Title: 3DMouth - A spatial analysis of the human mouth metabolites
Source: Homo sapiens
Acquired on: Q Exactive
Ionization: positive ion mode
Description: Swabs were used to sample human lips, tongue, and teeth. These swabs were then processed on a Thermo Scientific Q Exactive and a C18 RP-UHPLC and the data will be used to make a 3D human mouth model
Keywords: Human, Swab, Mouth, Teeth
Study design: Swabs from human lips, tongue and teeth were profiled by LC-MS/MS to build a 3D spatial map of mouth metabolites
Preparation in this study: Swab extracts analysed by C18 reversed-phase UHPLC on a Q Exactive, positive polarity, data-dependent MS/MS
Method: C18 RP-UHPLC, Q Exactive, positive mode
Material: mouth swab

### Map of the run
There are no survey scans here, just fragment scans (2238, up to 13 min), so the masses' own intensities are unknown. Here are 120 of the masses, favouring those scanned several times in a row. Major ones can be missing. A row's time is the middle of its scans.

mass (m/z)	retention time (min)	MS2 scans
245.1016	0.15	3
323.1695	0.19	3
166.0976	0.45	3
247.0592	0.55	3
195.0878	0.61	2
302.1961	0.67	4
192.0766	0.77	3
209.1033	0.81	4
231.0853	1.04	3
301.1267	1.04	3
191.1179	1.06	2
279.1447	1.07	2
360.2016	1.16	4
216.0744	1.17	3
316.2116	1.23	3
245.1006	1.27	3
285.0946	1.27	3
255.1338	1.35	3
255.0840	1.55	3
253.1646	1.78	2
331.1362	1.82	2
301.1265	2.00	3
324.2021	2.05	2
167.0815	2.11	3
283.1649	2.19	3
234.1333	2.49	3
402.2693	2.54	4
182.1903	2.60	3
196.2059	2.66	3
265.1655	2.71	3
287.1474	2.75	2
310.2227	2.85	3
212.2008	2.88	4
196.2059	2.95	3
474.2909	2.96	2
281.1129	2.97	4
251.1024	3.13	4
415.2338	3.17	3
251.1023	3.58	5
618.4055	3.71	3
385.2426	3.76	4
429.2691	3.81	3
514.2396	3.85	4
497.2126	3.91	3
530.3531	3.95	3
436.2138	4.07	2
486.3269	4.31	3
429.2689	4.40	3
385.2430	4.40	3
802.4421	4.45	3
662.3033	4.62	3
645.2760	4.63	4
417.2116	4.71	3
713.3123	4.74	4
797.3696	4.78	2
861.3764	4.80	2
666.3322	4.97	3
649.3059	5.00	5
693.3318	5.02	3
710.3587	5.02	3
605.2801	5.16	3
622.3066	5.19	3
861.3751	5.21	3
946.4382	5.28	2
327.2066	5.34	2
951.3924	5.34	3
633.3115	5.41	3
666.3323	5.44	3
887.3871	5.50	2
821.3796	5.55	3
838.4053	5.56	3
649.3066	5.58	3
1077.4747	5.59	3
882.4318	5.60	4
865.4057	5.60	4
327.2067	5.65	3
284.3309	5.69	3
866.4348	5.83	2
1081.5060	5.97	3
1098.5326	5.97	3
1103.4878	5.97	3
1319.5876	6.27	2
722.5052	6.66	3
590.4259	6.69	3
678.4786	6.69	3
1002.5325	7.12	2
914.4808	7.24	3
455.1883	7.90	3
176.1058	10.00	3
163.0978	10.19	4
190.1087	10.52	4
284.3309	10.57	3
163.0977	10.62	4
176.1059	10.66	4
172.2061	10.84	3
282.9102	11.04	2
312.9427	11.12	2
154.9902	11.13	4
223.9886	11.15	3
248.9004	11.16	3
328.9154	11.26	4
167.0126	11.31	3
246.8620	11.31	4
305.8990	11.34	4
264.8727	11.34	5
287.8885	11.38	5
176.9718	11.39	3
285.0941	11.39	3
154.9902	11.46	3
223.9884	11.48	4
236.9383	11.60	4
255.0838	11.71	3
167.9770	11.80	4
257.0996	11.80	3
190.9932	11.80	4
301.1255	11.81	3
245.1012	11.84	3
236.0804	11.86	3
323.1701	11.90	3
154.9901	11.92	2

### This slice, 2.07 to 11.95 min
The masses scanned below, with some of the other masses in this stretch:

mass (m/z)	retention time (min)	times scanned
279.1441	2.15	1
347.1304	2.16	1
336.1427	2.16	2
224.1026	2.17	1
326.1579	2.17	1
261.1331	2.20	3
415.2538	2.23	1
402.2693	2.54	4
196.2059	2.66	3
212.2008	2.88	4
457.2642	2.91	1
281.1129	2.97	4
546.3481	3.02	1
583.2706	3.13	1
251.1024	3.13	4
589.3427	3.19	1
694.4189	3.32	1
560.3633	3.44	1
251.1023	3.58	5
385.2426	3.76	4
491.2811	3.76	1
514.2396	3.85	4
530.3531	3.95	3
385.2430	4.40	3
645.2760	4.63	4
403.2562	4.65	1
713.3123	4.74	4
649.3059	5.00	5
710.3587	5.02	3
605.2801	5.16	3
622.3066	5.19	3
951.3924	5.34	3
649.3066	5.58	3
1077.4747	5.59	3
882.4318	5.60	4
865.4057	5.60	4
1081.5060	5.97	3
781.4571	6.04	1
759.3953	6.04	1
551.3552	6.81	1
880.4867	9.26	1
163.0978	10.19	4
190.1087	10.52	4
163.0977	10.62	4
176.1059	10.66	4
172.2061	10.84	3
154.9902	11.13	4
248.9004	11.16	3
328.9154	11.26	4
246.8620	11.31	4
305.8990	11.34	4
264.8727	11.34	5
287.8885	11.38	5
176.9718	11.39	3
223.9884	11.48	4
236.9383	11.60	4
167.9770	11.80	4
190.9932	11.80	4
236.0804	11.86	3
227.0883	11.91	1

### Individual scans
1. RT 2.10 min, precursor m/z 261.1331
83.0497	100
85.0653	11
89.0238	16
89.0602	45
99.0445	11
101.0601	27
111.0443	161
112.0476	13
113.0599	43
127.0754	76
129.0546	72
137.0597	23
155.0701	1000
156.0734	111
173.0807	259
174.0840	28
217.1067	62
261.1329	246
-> Reads as magnesium adduct ion (MgC12H19N3O2+). (p = 0.65)

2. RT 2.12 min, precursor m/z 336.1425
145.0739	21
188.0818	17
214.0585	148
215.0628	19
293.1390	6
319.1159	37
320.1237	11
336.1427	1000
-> C16H19N5NaO2+; most likely C16H19N5O2 as [M+Na]+. No structure assigned. (p = 0.82).
Assigned peaks:
m/z 336.1427 C16H19N5NaO2+ (precursor)
m/z 319.1159 C16H16N4NaO2+ (NH3 lost)
m/z 293.1390 C15H18N4NaO+ (HNCO lost)
m/z 214.0585 C9H9N3NaO2+

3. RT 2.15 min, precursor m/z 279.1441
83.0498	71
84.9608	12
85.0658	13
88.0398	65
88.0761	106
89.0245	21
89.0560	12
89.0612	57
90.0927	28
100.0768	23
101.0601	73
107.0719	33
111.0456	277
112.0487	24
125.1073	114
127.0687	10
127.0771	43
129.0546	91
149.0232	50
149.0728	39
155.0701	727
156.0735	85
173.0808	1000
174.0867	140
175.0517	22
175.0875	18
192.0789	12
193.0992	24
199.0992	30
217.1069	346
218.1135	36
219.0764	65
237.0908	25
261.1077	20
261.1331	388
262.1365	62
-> [M+H]+ of C12H22O7; a weak lead is O=C(CCCCC(=O)OCCOCCO)OCCO or something close to it. (p = 0.52). Likely class: Fatty Acyls.
Ranked candidates for C12H22O7 [M+H]+:
O=C(CCCCC(=O)OCCOCCO)OCCO 0.27
6-[2-[2-(2-hydroxyethoxy)ethoxy]ethoxy]-6-oxohexanoic acid, O=C(O)CCCCC(=O)OCCOCCOCCO 0.03
other 0.70
Assigned peaks:
m/z 261.1331 C12H21O6+ (H2O lost)
m/z 217.1069 C10H17O5+ (C2H6O2 lost)
m/z 173.0808 C8H13O4+
m/z 149.0232 C8H5O3+
m/z 129.0546 C6H9O3+
m/z 127.0771 C7H11O2+
m/z 111.0456 C6H7O2+
m/z 101.0601 C5H9O2+
m/z 89.0612 C4H9O2+
m/z 83.0498 C5H7O+

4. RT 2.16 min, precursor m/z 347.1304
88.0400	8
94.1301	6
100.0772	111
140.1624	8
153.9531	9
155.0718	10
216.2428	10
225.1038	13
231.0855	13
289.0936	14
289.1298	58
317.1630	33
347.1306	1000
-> Tentative composition C13H24NaO9+. This ion alone may not settle the call.

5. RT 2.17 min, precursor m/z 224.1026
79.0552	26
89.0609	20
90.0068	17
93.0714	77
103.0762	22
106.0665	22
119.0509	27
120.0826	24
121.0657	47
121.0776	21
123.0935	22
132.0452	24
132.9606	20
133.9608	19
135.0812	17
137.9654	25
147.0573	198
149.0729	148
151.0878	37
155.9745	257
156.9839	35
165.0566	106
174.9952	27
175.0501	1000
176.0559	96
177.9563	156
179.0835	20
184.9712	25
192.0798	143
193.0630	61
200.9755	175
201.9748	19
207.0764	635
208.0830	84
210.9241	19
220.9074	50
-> Composition C10H14N3O3+; not identified further. (p = 1.00).
Assigned peaks:
m/z 207.0764 C10H11N2O3+ (NH3 lost)
m/z 193.0630 C9H9N2O3+ (CH5N lost)
m/z 175.0501 C9H7N2O2+
m/z 165.0566 C9H9O3+ (CH5N3 lost)
m/z 149.0729 C8H9N2O+ (C2H5NO2 lost)
m/z 147.0573 C8H7N2O+ (C2H7NO2 lost)
m/z 121.0657 C8H9O+
m/z 93.0714 C7H9+

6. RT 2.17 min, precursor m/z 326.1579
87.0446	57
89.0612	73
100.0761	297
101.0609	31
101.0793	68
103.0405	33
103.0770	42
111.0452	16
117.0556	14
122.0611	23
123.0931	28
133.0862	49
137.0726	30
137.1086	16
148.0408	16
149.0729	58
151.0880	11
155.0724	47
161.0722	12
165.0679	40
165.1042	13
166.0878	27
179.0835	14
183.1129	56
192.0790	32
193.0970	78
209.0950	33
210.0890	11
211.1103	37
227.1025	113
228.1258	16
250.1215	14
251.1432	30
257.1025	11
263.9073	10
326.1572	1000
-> Fragments with one fitting formula: 137.1086 C8H13N2+, 123.0931 C7H11N2+, 89.0612 C4H9O2+, 87.0446 C4H7O2+. Possible markers: 89.0612 (polyethylene glycol unit). No confident formula. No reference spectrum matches.

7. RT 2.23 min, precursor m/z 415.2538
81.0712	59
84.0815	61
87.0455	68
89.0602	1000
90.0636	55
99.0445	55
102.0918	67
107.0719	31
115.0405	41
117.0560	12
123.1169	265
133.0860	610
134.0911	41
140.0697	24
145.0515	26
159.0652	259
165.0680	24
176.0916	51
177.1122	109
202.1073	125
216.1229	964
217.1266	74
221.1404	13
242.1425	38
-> [M+H]+ of C18H38O10, probably Nonaethylene glycol, OCCOCCOCCOCCOCCOCCOCCOCCOCCO. (p = 0.86).
Ranked candidates for C18H38O10 [M+H]+:
Nonaethylene glycol, OCCOCCOCCOCCOCCOCCOCCOCCOCCO 0.86
other 0.14
Assigned peaks:
m/z 177.1122 C8H17O4+ (*CCOCCOCCOCCO)
m/z 159.0652 C7H11O4+
m/z 123.1169 C9H15+
m/z 115.0405 C5H7O3+
m/z 99.0445 C5H7O2+
m/z 89.0602 C4H9O2+ (*CCOCCO)
m/z 87.0455 C4H7O2+
m/z 81.0712 C6H9+

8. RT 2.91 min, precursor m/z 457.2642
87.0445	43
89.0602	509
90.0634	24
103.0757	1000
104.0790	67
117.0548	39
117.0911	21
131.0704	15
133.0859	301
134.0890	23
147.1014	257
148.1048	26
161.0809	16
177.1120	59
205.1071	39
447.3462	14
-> Composition C20H41O11+; not identified further. (p = 0.96). Likely class: Carboxylic acids and derivatives.
Assigned peaks:
m/z 177.1120 C8H17O4+
m/z 147.1014 C7H15O3+
m/z 103.0757 C5H11O2+
m/z 89.0602 C4H9O2+
m/z 87.0445 C4H7O2+

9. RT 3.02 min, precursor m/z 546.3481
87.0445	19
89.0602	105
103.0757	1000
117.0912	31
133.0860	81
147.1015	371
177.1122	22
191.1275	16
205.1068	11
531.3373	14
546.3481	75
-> C24H52NO12+; most likely C24H48O12 as [M+NH4]+. No structure assigned. (p = 0.86).
Ranked candidates for C24H48O12 [M+NH4]+:
COCCOCCOCCOCCOCCOCCOCCOCCOCCOCCOCC1CO1 0.24
COCCOCCOCCOCCOCCOCCOCCOCCOCCOCCOCCC=O 0.09
other 0.67
Assigned peaks:
m/z 546.3481 C24H52NO12+ (precursor)
m/z 147.1015 C7H15O3+
m/z 103.0757 C5H11O2+
m/z 89.0602 C4H9O2+

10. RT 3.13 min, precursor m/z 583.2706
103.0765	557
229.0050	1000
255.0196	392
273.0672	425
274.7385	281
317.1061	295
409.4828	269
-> C24H48KO13+; most likely C24H48O13 as [M+K]+. No structure assigned. This ion alone may not settle the call. (p = 0.84).
Assigned peaks:
m/z 273.0672 C17H14KO+
m/z 103.0765 C5H11O2+

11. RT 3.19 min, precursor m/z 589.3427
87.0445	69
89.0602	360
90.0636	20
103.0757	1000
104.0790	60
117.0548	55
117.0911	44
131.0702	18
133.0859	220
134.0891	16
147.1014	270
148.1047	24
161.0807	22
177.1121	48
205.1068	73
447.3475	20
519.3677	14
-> Composition C26H53O14+; not identified further. (p = 1.00). Likely class: Carboxylic acids and derivatives.
Assigned peaks:
m/z 205.1068 C9H17O5+
m/z 177.1121 C8H17O4+
m/z 147.1014 C7H15O3+
m/z 117.0911 C6H13O2+
m/z 117.0548 C5H9O3+
m/z 103.0757 C5H11O2+
m/z 89.0602 C4H9O2+
m/z 87.0445 C4H7O2+

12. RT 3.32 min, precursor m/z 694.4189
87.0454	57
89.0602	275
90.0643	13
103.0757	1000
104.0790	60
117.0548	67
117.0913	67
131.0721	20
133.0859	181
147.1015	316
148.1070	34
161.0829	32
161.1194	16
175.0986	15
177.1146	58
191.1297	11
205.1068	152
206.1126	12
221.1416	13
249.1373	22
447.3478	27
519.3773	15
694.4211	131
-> Fragments with one fitting formula: 89.0602 C4H9O2+, 87.0454 C4H7O2+. Possible markers: 89.0602 (polyethylene glycol unit). Candidate ion formulas, none certain: C37H60NO11+ 0.22. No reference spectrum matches.

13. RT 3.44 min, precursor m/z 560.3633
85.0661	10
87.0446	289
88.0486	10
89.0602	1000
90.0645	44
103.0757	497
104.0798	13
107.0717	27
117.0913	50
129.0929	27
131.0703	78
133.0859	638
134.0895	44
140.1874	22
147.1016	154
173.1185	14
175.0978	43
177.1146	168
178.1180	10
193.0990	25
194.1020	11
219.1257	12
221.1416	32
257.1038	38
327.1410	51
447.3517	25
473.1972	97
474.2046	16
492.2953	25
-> C25H54NO12+; most likely C25H50O12 as [M+NH4]+. No structure assigned. (p = 0.91). Likely class: Organooxygen compounds. This scan alone may not settle the call.
Ranked candidates for C25H50O12 [M+NH4]+:
C=CCOCCOCCOCCOCCOCCOCCOCCOCCOCCOCCOCCO 0.40
CC(C)(C)OC(=O)CCOCCOCCOCCOCCOCCOCCOCCOCCOCCO 0.05
C=C(C)OCCOCCOCCOCCOCCOCCOCCOCCOCCOCCOCCO (in silico) 0.03
other 0.52
Assigned peaks:
m/z 175.0978 C8H15O4+
m/z 147.1016 C7H15O3+
m/z 131.0703 C6H11O3+
m/z 117.0913 C6H13O2+
m/z 103.0757 C5H11O2+
m/z 89.0602 C4H9O2+
m/z 87.0446 C4H7O2+

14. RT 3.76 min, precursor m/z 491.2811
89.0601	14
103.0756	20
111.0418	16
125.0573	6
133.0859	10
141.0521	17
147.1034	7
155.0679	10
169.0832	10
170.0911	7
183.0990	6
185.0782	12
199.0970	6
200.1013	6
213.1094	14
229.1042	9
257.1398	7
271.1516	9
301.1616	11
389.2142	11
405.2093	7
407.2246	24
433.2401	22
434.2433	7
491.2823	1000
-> C22H44NaO10+; most likely C22H44O10 as [M+Na]+. No structure assigned. (p = 0.90).
Ranked candidates for C22H44O10 [M+Na]+:
C=CCOCCOCCOCCOCCOCCOCCOCCOCCOCCOC 0.15
other 0.85
Assigned peaks:
m/z 491.2823 C22H44NaO10+ (precursor)
m/z 301.1616 C13H26NaO6+
m/z 271.1516 C12H24NaO5+
m/z 257.1398 C13H21O5+
m/z 213.1094 C9H18NaO4+
m/z 199.0970 C10H15O4+
m/z 185.0782 C7H14NaO4+
m/z 183.0990 C8H16NaO3+
m/z 169.0832 C7H14NaO3+
m/z 147.1034 C7H15O3+
m/z 141.0521 C5H10NaO3+
m/z 125.0573 C5H10NaO2+
m/z 111.0418 C4H8NaO2+
m/z 103.0756 C5H11O2+
m/z 89.0601 C4H9O2+

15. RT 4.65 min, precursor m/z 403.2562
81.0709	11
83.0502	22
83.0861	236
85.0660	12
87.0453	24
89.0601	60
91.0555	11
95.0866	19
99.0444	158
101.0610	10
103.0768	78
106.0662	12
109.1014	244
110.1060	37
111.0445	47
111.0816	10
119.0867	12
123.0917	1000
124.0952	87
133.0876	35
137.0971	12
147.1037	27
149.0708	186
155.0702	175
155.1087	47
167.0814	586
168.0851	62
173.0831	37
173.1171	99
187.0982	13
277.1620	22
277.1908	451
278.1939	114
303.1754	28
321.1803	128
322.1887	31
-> Fragments with one fitting formula: 89.0601 C4H9O2+, 83.0861 C6H11+. No confident formula. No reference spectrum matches.

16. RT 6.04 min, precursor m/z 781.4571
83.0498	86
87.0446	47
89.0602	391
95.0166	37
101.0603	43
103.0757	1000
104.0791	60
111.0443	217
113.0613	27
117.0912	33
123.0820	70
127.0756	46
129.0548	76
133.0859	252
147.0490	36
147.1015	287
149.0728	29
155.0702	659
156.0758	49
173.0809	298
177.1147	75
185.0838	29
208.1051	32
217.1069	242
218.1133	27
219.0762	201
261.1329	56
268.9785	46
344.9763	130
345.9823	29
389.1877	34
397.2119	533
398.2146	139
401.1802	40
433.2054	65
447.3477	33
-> Tentative composition C38H69O16+. (p = 0.53).
Assigned peaks:
m/z 433.2054 C20H33O10+
m/z 397.2119 C17H33O10+
m/z 261.1329 C12H21O6+
m/z 217.1069 C10H17O5+
m/z 177.1147 C8H17O4+
m/z 173.0809 C8H13O4+
m/z 147.1015 C7H15O3+
m/z 129.0548 C6H9O3+
m/z 127.0756 C7H11O2+
m/z 123.0820 C8H11O+
m/z 111.0443 C6H7O2+
m/z 103.0757 C5H11O2+
m/z 101.0603 C5H9O2+
m/z 89.0602 C4H9O2+
m/z 87.0446 C4H7O2+
m/z 83.0498 C5H7O+

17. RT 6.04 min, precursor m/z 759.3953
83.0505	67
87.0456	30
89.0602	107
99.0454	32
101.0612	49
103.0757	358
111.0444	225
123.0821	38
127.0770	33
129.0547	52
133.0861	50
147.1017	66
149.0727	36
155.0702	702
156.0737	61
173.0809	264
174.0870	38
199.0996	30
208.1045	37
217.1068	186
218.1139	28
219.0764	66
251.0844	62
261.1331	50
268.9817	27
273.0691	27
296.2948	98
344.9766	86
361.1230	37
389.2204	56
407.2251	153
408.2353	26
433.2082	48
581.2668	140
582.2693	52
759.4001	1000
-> Fragments with one fitting formula: 89.0602 C4H9O2+. Possible markers: 89.0602 (polyethylene glycol unit). No confident formula. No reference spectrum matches.

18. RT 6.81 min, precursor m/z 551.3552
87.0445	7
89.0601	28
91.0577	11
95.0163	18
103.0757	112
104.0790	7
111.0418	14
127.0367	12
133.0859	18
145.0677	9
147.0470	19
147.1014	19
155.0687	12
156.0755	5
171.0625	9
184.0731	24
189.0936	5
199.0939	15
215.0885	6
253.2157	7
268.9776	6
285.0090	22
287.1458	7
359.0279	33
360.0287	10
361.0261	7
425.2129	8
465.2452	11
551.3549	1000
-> C29H52NaO8+; most likely C29H52O8 as [M+Na]+. No structure assigned. (p = 0.91).
Assigned peaks:
m/z 551.3549 C29H52NaO8+ (precursor)
m/z 465.2452 C23H38NaO8+ (C6H14 lost)
m/z 425.2129 C20H34NaO8+
m/z 199.0939 C8H16NaO4+
m/z 189.0936 C12H13O2+
m/z 171.0625 C6H12NaO4+
m/z 147.1014 C7H15O3+
m/z 127.0367 C4H8NaO3+
m/z 111.0418 C4H8NaO2+
m/z 103.0757 C5H11O2+
m/z 87.0445 C4H7O2+

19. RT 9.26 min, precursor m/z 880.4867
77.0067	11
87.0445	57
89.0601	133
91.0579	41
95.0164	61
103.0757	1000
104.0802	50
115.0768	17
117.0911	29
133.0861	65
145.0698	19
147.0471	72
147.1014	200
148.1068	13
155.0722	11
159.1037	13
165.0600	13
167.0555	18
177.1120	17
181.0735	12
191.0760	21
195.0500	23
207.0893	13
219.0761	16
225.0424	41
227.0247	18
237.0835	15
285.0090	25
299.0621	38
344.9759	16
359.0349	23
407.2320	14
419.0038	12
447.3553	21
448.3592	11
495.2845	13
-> Fragments with one fitting formula: 89.0601 C4H9O2+, 87.0445 C4H7O2+. No confident formula. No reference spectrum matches.

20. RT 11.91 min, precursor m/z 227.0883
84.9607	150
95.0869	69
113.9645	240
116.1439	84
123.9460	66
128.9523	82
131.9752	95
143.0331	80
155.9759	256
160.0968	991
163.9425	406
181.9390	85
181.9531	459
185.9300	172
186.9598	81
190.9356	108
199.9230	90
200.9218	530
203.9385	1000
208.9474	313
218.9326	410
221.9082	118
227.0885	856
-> Reads as inorganic or metal-containing ion. (p = 0.80)

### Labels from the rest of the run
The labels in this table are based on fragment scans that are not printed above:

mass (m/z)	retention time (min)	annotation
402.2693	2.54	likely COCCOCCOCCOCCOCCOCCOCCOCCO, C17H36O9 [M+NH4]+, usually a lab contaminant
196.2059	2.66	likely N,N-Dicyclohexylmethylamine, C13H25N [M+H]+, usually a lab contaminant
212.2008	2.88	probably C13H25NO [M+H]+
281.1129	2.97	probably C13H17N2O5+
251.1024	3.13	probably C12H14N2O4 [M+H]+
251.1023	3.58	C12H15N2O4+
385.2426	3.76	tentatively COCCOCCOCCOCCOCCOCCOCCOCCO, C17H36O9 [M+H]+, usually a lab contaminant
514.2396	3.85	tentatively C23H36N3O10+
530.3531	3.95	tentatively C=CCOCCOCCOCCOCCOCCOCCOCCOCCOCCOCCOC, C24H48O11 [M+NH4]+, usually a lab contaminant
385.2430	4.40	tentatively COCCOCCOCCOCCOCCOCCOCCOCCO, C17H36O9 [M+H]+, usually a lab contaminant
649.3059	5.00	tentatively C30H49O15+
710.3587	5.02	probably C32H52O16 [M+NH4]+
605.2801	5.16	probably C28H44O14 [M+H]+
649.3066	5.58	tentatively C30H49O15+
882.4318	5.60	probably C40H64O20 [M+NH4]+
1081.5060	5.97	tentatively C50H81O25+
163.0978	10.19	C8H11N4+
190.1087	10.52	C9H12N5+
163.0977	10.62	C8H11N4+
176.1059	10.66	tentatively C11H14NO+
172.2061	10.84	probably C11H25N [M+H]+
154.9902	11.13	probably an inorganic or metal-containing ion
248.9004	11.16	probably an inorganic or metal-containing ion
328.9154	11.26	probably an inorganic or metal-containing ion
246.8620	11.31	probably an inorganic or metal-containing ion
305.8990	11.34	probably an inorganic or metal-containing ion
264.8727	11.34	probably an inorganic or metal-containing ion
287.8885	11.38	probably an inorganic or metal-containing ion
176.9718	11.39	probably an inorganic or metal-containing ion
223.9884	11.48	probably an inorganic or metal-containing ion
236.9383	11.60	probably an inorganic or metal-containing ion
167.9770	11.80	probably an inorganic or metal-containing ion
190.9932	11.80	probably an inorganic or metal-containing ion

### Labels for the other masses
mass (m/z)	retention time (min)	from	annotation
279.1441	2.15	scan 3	tentatively O=C(CCCCC(=O)OCCOCCO)OCCO or an isomer, C12H22O7 [M+H]+, usually a lab contaminant
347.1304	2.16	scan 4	tentatively C13H24NaO9+
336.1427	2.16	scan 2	probably C16H19N5O2 [M+Na]+
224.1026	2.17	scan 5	C10H14N3O3+
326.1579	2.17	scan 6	no label
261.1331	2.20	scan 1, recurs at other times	probably a magnesium adduct ion (perhaps background, or a peak's tail)
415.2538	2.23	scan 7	likely Nonaethylene glycol, C18H38O10 [M+H]+, usually a lab contaminant
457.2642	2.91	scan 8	C20H41O11+, in a PEG-type series, so probably a contaminant
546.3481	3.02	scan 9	probably C24H48O12 [M+NH4]+, in a PEG-type series, so probably a contaminant
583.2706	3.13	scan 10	probably C24H48O13 [M+K]+
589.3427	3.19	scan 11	C26H53O14+, in a PEG-type series, so probably a contaminant
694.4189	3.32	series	probably an ethoxylated polymer, one of a series with steps of C2H4O
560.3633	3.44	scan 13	probably C25H50O12 [M+NH4]+, in a PEG-type series, so probably a contaminant
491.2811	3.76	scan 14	probably C22H44O10 [M+Na]+
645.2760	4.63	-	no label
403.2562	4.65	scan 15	no label
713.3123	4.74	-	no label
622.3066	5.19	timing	probably [M+NH4]+ of the molecule that gives 605.2801 (C28H44O14)
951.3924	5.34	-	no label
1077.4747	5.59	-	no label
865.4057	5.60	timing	probably [M+H]+ of the molecule that gives 882.4318 (C40H64O20)
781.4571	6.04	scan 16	tentatively C38H69O16+
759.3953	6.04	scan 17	no label
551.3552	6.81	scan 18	probably C29H52O8 [M+Na]+
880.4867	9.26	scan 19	no label
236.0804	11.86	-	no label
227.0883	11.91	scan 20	probably an inorganic or metal-containing ion

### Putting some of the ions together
- At 5.16 min, 2 masses probably come from one molecule, C28H44O14: 605.2801 [M+H]+ and 622.3066 [M+NH4]+.
- At 5.60 min, 2 masses probably come from one molecule, C40H64O20: 882.4318 [M+NH4]+ and 865.4057 [M+H]+.